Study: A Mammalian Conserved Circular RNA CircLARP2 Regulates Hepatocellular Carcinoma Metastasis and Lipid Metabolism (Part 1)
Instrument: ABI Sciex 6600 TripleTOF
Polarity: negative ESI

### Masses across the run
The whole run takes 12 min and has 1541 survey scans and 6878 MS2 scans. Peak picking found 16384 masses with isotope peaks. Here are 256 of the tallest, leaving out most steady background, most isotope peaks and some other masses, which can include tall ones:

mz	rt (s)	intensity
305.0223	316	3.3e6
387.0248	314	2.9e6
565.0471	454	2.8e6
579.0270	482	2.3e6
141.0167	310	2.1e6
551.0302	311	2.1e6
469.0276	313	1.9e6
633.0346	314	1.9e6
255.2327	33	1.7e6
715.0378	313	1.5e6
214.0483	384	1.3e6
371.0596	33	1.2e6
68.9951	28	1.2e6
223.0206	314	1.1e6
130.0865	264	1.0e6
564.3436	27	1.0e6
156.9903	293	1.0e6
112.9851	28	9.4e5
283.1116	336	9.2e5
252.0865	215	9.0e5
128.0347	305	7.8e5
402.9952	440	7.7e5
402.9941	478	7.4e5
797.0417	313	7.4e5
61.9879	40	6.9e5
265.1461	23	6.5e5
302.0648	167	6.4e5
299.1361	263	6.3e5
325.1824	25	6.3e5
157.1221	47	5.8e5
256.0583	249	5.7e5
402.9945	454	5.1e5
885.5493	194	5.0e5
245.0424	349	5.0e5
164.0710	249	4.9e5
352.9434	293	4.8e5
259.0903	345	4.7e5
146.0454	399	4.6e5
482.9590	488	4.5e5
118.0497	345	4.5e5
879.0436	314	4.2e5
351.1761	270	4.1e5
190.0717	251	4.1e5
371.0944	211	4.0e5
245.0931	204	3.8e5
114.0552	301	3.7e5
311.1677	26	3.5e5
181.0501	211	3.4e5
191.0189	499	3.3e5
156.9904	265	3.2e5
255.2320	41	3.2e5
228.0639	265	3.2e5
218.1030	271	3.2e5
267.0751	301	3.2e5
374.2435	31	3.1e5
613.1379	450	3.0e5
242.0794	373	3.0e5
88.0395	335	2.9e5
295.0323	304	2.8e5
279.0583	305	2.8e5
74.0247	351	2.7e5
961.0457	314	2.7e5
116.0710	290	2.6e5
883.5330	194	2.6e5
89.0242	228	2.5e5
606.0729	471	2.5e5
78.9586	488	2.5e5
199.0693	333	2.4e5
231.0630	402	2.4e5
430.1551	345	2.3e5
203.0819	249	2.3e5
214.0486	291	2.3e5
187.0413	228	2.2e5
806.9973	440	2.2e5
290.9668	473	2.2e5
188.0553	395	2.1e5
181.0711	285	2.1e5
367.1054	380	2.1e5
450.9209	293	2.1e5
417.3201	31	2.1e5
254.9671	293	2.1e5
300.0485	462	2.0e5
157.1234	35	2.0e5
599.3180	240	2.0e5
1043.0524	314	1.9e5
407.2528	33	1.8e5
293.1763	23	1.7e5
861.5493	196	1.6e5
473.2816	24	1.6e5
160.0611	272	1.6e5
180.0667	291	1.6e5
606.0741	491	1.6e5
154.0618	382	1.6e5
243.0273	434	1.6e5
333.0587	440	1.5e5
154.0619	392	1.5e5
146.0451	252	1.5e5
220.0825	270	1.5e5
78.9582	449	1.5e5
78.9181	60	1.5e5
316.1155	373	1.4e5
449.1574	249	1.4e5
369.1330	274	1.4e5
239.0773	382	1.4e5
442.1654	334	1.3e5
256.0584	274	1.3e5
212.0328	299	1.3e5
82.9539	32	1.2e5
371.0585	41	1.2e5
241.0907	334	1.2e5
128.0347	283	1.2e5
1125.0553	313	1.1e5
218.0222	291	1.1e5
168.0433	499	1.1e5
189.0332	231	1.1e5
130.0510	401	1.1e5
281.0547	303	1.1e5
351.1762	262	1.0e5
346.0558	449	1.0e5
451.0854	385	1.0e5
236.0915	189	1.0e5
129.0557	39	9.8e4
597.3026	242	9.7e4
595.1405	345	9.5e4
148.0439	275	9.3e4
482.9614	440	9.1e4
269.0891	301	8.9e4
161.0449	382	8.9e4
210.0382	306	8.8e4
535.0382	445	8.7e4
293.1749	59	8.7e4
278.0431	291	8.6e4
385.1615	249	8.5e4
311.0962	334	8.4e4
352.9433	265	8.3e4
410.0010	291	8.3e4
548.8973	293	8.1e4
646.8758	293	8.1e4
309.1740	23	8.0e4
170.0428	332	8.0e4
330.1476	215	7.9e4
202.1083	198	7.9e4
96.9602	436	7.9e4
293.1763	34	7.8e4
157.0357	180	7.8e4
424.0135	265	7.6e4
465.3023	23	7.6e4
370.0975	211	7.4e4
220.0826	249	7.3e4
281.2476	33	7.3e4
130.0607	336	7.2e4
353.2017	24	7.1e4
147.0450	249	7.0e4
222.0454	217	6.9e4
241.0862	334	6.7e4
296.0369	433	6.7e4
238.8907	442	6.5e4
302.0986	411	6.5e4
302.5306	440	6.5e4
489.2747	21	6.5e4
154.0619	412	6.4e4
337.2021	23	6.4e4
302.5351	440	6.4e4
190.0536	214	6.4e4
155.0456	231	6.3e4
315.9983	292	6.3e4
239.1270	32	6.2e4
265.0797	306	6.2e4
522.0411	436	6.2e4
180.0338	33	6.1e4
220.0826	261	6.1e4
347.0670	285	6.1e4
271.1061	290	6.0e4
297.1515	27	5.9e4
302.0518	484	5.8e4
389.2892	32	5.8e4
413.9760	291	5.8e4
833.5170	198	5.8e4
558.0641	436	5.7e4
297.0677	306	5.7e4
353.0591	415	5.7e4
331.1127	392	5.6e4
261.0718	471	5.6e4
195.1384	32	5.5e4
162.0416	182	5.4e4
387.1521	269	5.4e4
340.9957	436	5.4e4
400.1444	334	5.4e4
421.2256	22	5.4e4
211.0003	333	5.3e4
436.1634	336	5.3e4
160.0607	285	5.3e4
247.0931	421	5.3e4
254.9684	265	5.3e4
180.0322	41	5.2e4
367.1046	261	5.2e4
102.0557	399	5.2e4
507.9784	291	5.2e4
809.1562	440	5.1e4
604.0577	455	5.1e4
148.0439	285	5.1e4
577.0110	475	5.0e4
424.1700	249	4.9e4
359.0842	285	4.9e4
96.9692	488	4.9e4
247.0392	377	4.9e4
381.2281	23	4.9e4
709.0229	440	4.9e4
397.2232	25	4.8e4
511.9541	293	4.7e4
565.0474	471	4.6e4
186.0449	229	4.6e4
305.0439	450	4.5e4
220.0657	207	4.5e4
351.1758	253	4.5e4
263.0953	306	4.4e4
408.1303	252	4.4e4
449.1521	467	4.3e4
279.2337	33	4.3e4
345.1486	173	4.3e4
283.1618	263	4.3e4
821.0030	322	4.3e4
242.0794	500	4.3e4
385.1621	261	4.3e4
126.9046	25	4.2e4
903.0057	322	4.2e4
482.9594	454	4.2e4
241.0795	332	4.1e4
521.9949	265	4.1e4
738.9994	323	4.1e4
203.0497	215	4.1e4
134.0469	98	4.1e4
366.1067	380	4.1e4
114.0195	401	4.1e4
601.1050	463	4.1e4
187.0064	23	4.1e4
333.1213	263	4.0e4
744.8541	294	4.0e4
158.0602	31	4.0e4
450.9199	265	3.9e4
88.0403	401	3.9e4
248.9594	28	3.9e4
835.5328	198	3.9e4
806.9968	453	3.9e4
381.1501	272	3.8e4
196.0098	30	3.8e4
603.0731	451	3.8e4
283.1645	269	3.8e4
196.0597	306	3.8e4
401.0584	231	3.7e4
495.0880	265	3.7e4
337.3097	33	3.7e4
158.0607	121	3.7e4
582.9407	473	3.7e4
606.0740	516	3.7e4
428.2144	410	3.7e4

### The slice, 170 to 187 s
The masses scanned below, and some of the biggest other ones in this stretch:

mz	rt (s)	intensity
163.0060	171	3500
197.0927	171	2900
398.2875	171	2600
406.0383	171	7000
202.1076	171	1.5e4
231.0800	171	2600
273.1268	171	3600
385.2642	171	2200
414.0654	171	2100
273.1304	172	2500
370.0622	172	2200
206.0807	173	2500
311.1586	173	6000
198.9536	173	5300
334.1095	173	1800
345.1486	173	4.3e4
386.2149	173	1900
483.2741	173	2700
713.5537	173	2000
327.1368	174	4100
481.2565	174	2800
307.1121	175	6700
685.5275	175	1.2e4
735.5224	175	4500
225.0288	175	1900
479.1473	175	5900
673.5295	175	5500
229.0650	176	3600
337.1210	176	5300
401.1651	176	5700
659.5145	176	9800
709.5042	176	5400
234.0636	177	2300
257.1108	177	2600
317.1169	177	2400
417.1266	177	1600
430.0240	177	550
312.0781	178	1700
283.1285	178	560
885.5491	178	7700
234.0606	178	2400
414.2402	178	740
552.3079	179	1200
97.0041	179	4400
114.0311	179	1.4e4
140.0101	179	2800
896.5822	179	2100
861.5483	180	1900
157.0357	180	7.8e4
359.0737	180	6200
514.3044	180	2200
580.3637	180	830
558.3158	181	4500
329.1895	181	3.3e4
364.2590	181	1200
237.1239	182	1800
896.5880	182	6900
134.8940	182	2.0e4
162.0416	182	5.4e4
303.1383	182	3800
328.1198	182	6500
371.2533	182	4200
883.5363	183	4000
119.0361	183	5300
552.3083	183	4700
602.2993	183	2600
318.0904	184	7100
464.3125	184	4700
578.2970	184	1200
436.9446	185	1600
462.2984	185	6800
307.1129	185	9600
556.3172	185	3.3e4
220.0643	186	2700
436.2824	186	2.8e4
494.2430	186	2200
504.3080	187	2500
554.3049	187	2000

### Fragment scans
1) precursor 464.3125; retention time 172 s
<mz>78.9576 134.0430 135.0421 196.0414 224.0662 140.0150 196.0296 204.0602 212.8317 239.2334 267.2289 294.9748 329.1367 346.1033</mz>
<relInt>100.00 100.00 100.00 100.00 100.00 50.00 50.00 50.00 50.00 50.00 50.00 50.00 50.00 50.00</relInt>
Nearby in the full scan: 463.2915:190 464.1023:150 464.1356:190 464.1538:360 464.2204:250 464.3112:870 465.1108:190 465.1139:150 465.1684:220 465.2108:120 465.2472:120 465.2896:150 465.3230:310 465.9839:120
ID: Tentative composition C23H47NO6P-. This scan alone may not settle the call. The spectrum may be mixed.

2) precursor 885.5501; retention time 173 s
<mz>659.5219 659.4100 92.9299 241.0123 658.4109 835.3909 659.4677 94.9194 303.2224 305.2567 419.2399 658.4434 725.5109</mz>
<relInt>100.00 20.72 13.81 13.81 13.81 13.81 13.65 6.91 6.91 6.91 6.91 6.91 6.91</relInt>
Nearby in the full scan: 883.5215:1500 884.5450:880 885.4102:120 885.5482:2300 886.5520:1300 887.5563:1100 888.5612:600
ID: Tentative composition C47H82O13P-.

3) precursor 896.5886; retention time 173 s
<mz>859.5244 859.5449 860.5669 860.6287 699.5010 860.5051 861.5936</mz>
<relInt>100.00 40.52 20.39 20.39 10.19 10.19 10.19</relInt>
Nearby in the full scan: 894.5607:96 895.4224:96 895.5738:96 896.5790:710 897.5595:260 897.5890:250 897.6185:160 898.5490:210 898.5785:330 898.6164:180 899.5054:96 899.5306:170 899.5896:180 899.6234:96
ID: Tentative composition C46H87ClNO13-. Another ion of the same compound would help confirm this.

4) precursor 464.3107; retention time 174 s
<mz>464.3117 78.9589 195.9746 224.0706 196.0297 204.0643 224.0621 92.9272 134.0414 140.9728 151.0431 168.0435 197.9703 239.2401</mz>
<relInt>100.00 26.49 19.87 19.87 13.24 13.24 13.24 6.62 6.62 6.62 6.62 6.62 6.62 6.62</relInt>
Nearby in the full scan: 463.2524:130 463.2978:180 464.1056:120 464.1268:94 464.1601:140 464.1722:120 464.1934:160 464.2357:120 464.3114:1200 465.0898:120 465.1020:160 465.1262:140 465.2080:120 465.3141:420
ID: Tentative composition C23H47NO6P-. This scan alone may not settle the call.

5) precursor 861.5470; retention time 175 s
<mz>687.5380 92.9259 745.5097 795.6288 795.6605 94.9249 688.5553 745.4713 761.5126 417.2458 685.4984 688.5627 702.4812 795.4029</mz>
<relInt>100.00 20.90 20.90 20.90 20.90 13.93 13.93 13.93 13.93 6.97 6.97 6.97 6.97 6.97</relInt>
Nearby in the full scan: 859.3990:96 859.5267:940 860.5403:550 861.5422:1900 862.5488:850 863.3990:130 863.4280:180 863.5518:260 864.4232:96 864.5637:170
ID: Tentatively the lipid PI 36:2 (C45H83O13P, [M-H]-). This scan alone may not settle the call.

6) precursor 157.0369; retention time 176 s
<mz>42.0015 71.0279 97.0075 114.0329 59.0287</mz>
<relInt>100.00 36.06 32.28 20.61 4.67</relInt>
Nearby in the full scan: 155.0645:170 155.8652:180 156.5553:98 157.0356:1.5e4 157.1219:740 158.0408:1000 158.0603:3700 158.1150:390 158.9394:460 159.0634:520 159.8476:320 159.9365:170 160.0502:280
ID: Composition C4H5N4O3-; not identified further. This scan alone may not settle the call. Much of the strong signal is not assigned to this ion.

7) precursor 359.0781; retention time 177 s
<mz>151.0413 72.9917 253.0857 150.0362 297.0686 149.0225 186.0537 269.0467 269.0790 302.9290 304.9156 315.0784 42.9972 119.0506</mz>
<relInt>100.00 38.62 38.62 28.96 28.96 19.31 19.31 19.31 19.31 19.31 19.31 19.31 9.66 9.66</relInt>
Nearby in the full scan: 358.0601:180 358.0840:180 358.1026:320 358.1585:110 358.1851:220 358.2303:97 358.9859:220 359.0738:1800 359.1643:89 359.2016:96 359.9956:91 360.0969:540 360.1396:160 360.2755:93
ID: Tentative composition C18H15O8-.
Assigned peaks: 72.9917 = C2HO3-; 119.0506 = C8H7O-; 151.0413 = C8H7O3-; 253.0857 = C16H13O3- loss of C2H2O5; 269.0467 = C15H9O5- loss of C3H6O3

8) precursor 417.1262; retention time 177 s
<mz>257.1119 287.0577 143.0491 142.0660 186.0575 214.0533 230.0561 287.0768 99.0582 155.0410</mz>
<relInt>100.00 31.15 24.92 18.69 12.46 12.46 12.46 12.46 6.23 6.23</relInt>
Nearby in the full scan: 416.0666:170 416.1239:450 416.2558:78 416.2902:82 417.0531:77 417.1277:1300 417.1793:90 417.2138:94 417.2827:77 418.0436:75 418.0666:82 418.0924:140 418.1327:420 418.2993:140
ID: Formula candidates: C15H21N4O10-, score 0.38.

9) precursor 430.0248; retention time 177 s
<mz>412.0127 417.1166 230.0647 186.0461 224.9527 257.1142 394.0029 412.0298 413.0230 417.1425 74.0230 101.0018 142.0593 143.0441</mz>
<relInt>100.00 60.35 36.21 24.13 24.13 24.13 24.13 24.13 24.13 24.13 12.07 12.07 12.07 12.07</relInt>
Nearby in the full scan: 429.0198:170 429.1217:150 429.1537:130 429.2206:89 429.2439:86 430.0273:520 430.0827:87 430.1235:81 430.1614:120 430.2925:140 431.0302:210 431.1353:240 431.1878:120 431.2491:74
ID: Mass differences fit H2O to 412.0127. The spectrum may be mixed.

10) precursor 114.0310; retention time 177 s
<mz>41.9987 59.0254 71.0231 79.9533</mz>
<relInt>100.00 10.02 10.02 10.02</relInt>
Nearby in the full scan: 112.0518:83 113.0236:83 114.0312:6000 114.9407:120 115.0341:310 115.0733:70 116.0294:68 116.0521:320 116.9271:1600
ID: Composition C3H4N3O2-; not identified further.
Assigned peaks: 41.9987 = CNO- loss of C2H4N2O
Structure candidates for C3H5N3O2 [M-H]-, most likely first: 1-Aminohydantoin, NN1CC(=O)NC1=O: 0.16; something else: 0.84

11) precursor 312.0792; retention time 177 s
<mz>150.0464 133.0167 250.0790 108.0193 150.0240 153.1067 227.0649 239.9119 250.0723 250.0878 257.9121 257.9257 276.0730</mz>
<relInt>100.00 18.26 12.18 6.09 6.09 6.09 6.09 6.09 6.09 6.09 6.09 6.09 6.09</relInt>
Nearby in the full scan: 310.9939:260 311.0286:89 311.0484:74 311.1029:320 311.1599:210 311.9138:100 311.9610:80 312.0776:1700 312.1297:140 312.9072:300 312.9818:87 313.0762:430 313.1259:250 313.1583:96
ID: No annotation.

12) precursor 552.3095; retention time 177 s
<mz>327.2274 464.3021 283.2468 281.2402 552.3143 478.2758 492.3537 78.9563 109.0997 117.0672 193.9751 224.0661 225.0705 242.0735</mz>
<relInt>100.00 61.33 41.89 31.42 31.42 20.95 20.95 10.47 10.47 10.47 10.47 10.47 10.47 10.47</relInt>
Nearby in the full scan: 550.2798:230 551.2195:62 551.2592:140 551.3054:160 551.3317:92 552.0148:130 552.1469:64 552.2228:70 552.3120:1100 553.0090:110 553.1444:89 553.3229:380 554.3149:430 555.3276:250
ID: Composition C29H47NO7P-; not identified further. This scan alone may not settle the call.

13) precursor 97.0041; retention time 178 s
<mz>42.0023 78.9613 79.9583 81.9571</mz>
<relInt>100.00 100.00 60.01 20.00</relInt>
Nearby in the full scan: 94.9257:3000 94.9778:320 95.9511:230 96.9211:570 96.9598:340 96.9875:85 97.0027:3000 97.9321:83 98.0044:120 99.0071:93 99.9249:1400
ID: Likely inorganic or metal-containing ion.

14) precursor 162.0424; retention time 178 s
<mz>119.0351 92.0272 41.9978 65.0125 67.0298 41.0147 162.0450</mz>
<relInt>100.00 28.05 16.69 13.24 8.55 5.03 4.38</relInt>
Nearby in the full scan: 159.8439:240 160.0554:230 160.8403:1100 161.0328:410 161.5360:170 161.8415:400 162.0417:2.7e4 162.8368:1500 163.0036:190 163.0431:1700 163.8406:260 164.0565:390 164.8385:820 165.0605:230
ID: [M-H]- of Pterin (C6H5N5O); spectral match. N=c1nc(O)c2nccnc2[nH]1.
Assigned peaks: 67.0298 = C3H3N2- loss of C3HN3O; 119.0351 = C5H3N4- loss of HNCO

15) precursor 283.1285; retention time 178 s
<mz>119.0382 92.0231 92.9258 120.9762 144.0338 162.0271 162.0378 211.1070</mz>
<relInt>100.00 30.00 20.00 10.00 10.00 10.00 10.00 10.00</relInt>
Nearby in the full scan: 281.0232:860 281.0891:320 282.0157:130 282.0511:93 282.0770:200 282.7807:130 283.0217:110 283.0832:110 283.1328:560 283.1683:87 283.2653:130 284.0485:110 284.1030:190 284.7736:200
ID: Formula candidates: C13H19N2O5-, score 0.15.

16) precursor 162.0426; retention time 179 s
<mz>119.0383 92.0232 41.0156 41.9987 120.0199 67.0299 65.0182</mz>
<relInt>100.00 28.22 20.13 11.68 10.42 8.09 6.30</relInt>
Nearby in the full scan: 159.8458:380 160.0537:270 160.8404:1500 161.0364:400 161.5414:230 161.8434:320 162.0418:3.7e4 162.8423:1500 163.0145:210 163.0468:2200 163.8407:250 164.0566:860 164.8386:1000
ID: Tentative composition C6H4N5O-. May be an in-source fragment. Much of the strong signal is not assigned to this ion.

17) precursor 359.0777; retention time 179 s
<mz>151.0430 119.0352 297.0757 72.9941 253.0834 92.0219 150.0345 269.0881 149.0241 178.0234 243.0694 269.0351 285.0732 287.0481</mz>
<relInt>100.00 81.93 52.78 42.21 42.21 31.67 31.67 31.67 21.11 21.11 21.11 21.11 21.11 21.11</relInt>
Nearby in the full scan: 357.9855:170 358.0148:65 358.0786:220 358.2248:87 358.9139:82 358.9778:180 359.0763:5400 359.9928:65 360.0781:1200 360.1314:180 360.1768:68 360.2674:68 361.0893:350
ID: Composition C18H15O8-; not identified further. This scan alone may not settle the call. Much of the strong signal is not assigned to this ion.

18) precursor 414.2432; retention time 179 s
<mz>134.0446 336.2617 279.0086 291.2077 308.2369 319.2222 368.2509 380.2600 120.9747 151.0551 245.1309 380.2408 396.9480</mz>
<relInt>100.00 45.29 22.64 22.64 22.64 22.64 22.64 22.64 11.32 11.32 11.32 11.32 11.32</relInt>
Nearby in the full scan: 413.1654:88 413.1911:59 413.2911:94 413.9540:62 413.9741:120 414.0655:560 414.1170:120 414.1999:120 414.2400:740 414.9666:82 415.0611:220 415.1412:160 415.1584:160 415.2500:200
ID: Formula candidates: C20H36N3O4S-, score 0.21. The spectrum may be mixed.

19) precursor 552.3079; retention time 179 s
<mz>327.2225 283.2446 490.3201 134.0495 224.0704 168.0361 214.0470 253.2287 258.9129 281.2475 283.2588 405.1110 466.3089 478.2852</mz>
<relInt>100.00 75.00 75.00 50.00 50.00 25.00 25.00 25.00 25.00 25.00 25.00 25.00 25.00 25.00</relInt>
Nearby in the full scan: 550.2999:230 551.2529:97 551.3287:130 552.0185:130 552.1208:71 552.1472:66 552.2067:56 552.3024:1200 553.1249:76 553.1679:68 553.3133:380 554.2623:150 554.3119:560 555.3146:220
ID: Ion C29H47NO7P-, likely [M-H]- of C29H48NO7P; structure open. This scan alone may not settle the call.
Assigned peaks: 214.0470 = C5H13NO6P-; 281.2475 = C18H33O2-; 283.2446 = C21H31-; 466.3089 = C26H45NO4P- loss of C3H2O3
Structure candidates for C29H48NO7P [M-H]-, most likely first: CCC=CCC=CCC=CCC=CCC=CCC=CCCC(=O)OCC(O)COP(=O)(O)OCCN(C)C (in silico): 0.12; something else: 0.88

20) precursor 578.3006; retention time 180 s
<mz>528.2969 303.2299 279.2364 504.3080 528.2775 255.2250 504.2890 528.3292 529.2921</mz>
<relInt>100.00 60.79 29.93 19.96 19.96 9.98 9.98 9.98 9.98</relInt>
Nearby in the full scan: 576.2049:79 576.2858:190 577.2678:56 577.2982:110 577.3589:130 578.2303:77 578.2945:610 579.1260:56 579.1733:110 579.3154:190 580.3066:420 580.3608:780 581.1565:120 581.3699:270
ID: Tentative composition C28H50ClNO7P-. This scan alone may not settle the call.

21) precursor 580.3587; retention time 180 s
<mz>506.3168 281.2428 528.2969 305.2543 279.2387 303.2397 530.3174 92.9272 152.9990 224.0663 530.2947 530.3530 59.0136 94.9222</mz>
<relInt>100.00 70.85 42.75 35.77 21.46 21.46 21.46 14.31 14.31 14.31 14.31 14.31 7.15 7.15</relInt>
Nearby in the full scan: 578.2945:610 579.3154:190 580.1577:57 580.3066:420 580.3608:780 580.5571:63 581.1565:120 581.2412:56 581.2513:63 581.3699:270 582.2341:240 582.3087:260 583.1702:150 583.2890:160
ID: Tentative composition C28H55NO9P-. This scan alone may not settle the call. Much of the strong signal is not assigned to this ion.

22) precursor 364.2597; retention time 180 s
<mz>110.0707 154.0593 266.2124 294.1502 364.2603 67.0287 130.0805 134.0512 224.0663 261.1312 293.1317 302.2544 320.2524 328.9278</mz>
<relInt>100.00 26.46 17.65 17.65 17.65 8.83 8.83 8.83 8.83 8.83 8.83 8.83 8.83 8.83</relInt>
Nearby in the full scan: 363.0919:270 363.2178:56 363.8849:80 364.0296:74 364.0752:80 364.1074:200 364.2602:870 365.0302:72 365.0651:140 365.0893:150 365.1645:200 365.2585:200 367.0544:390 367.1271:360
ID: Tentative composition C20H34N3O3-. This scan alone may not settle the call.

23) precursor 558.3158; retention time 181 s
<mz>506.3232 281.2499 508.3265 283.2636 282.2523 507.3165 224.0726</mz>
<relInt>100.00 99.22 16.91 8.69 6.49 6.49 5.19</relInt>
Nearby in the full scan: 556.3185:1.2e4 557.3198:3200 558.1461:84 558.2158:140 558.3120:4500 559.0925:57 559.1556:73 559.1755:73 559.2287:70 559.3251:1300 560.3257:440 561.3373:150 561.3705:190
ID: Probably LPC 18:1, C26H52NO7P, as [M+Cl]-. The selected precursor is its M+2 isotope peak.

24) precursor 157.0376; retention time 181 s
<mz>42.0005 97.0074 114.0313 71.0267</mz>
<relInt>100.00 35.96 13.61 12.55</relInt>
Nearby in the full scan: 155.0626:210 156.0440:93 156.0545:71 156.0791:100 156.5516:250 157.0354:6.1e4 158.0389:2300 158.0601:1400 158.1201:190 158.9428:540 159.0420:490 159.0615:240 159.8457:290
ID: Composition C4H5N4O3-; not identified further. This scan alone may not settle the call. Much of the strong signal is not assigned to this ion.

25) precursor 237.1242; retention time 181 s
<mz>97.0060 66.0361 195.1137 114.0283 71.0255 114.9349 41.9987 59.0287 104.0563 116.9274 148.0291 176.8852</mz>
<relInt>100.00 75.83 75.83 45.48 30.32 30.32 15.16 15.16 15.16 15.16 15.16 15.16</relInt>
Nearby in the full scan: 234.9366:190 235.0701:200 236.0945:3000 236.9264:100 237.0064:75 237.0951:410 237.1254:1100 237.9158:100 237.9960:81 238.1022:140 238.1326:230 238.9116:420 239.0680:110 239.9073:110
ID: Mass differences fit C2H2O to 195.1137. Fragments with one fitting formula: 71.0255 C2H3N2O-, 66.0361 C4H4N-.

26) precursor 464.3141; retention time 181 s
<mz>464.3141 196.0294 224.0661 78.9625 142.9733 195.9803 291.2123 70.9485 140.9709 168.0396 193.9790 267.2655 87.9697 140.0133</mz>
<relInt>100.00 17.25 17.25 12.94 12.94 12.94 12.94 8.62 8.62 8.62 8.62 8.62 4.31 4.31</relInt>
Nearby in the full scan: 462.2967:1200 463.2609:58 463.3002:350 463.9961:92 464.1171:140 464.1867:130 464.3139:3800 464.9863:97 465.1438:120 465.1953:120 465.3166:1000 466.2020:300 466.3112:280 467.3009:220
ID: Composition C23H47NO6P-; not identified further. This scan alone may not settle the call.

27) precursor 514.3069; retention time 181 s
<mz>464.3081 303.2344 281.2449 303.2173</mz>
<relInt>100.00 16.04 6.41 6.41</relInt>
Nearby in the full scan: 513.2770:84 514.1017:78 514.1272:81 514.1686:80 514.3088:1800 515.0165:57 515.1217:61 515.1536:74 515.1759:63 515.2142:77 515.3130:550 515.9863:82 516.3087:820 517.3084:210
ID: Tentative composition C24H50ClNO6P-. This scan alone may not settle the call.

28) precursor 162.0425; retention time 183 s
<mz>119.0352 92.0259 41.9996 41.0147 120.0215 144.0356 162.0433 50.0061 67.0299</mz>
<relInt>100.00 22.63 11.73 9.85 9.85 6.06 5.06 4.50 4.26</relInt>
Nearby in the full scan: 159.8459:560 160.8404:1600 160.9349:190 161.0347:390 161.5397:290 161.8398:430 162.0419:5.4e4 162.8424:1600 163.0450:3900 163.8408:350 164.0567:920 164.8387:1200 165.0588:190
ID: Pterin, C6H5N5O, [M-H]-, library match (level 2). SMILES N=c1nc(O)c2nccnc2[nH]1.
Assigned peaks: 41.9996 = CNO- loss of C5H4N4; 67.0299 = C3H3N2- loss of C3HN3O; 92.0259 = C4H2N3- loss of C2H2N2O; 119.0352 = C5H3N4- loss of HNCO; 162.0433 = C6H4N5O- precursor

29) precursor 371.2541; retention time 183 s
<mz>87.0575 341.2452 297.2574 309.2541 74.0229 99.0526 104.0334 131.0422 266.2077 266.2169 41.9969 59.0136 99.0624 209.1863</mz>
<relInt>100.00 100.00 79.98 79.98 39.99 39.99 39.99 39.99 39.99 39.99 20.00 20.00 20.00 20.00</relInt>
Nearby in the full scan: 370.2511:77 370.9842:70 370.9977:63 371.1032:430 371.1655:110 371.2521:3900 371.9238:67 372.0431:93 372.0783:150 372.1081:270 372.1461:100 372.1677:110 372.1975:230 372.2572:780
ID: Ion C19H35N2O5-, likely [M-H]- of C19H36N2O5; structure open. Likely class: Carboxylic acids and derivatives.
Assigned peaks: 41.9969 = CNO-; 59.0136 = C2H3O2-; 87.0575 = C3H7N2O-; 297.2574 = C17H33N2O2- loss of C2H2O3; 309.2541 = C18H33N2O2- loss of CH2O3; 341.2452 = C18H33N2O4- loss of CH2O
Structure candidates for C19H36N2O5 [M-H]-, most likely first: CCCCCCCCCCCCCC(=O)NCC(=O)NC(CO)C(=O)O: 0.53; CC(C)CCCCCCCCCCC(=O)NCC(=O)NC(CO)C(=O)O (in silico): 0.04; something else: 0.43

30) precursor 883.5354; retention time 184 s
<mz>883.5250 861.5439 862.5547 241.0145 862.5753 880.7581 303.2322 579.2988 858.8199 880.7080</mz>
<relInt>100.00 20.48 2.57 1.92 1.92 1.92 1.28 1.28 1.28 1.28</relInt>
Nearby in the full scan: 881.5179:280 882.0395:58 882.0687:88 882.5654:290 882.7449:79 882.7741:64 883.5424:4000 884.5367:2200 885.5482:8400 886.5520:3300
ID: Tentative composition C47H80O13P-.

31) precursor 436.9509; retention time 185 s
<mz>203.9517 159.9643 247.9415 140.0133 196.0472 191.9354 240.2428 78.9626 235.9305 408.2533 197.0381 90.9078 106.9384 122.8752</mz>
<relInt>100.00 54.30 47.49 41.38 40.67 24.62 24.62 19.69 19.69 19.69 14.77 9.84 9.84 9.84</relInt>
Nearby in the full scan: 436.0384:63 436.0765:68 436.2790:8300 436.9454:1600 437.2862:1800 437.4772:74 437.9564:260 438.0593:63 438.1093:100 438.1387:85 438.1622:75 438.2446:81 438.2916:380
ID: Likely inorganic or metal-containing ion.

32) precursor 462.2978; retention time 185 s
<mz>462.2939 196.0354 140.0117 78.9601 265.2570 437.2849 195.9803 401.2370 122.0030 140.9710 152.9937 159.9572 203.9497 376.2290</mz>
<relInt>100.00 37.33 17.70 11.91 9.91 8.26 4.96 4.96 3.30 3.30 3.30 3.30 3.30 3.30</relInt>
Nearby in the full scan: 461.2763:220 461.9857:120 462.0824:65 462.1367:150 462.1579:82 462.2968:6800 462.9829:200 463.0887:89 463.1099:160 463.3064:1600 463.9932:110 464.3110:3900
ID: Tentative composition C23H45NO6P-.

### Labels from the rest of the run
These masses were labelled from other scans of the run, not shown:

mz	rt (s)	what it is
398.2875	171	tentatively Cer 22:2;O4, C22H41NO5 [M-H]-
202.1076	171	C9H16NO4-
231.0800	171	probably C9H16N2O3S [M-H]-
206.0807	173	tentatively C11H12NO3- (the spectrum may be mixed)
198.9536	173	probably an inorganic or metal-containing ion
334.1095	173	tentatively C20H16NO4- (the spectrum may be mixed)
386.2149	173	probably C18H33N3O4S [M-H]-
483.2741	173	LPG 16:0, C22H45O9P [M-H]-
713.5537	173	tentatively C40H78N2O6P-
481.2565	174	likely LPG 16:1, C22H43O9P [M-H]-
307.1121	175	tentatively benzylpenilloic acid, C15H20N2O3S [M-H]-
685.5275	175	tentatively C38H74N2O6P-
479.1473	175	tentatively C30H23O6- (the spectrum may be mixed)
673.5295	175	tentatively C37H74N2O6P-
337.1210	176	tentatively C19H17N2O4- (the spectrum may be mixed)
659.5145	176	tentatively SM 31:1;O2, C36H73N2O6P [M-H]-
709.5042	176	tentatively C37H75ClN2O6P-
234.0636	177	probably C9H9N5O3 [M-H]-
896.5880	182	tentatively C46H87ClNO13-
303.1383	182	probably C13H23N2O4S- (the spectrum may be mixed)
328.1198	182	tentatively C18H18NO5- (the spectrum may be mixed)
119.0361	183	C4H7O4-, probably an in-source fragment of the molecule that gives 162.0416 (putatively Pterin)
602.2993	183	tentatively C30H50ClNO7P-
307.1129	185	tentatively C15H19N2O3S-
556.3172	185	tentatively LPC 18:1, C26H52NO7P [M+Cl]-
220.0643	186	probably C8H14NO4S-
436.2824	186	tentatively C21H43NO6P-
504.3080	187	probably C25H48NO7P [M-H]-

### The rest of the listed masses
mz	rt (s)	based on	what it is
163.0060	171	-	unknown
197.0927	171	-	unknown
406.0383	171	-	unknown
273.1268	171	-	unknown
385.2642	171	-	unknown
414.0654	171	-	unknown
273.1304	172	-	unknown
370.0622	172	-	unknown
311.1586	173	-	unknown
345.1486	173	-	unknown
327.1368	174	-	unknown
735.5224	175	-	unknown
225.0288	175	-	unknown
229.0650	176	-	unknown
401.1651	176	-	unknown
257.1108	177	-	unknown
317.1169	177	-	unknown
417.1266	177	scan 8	unknown
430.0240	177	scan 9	unknown
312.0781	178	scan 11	unknown
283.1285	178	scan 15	unknown
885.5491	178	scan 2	tentatively C47H82O13P-
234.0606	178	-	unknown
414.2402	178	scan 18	unknown
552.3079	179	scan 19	probably C29H48NO7P [M-H]-
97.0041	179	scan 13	probably an inorganic or metal-containing ion
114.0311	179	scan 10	C3H4N3O2-
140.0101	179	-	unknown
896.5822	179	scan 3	tentatively C46H87ClNO13-
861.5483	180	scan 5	tentatively PI 36:2, C45H83O13P [M-H]-
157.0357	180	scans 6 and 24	probably C4H5N4O3- (the spectrum may be mixed)
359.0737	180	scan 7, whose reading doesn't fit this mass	unknown
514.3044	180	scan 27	tentatively C24H50ClNO6P-
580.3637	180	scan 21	tentatively C28H55NO9P- (the spectrum may be mixed)
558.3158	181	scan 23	perhaps an isotope peak of C26H52ClNO7P-
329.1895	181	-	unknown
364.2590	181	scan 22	tentatively C20H34N3O3-
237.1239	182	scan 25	unknown
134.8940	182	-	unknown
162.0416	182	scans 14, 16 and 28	putatively Pterin, C6H5N5O [M-H]-
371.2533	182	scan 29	probably C19H36N2O5 [M-H]-
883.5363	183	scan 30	tentatively C47H80O13P-
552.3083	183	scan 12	probably C29H47NO7P-
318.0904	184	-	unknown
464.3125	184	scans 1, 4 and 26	tentatively C23H47NO6P- (the spectrum may be mixed)
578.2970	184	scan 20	tentatively C28H50ClNO7P-
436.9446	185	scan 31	probably an inorganic or metal-containing ion
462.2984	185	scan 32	tentatively C23H45NO6P-
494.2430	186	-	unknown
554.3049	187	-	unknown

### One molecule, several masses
- At 182 s, 2 masses probably come from one molecule, putatively Pterin (C6H5N5O): 162.0416 [M-H]- and 119.0361 fragment.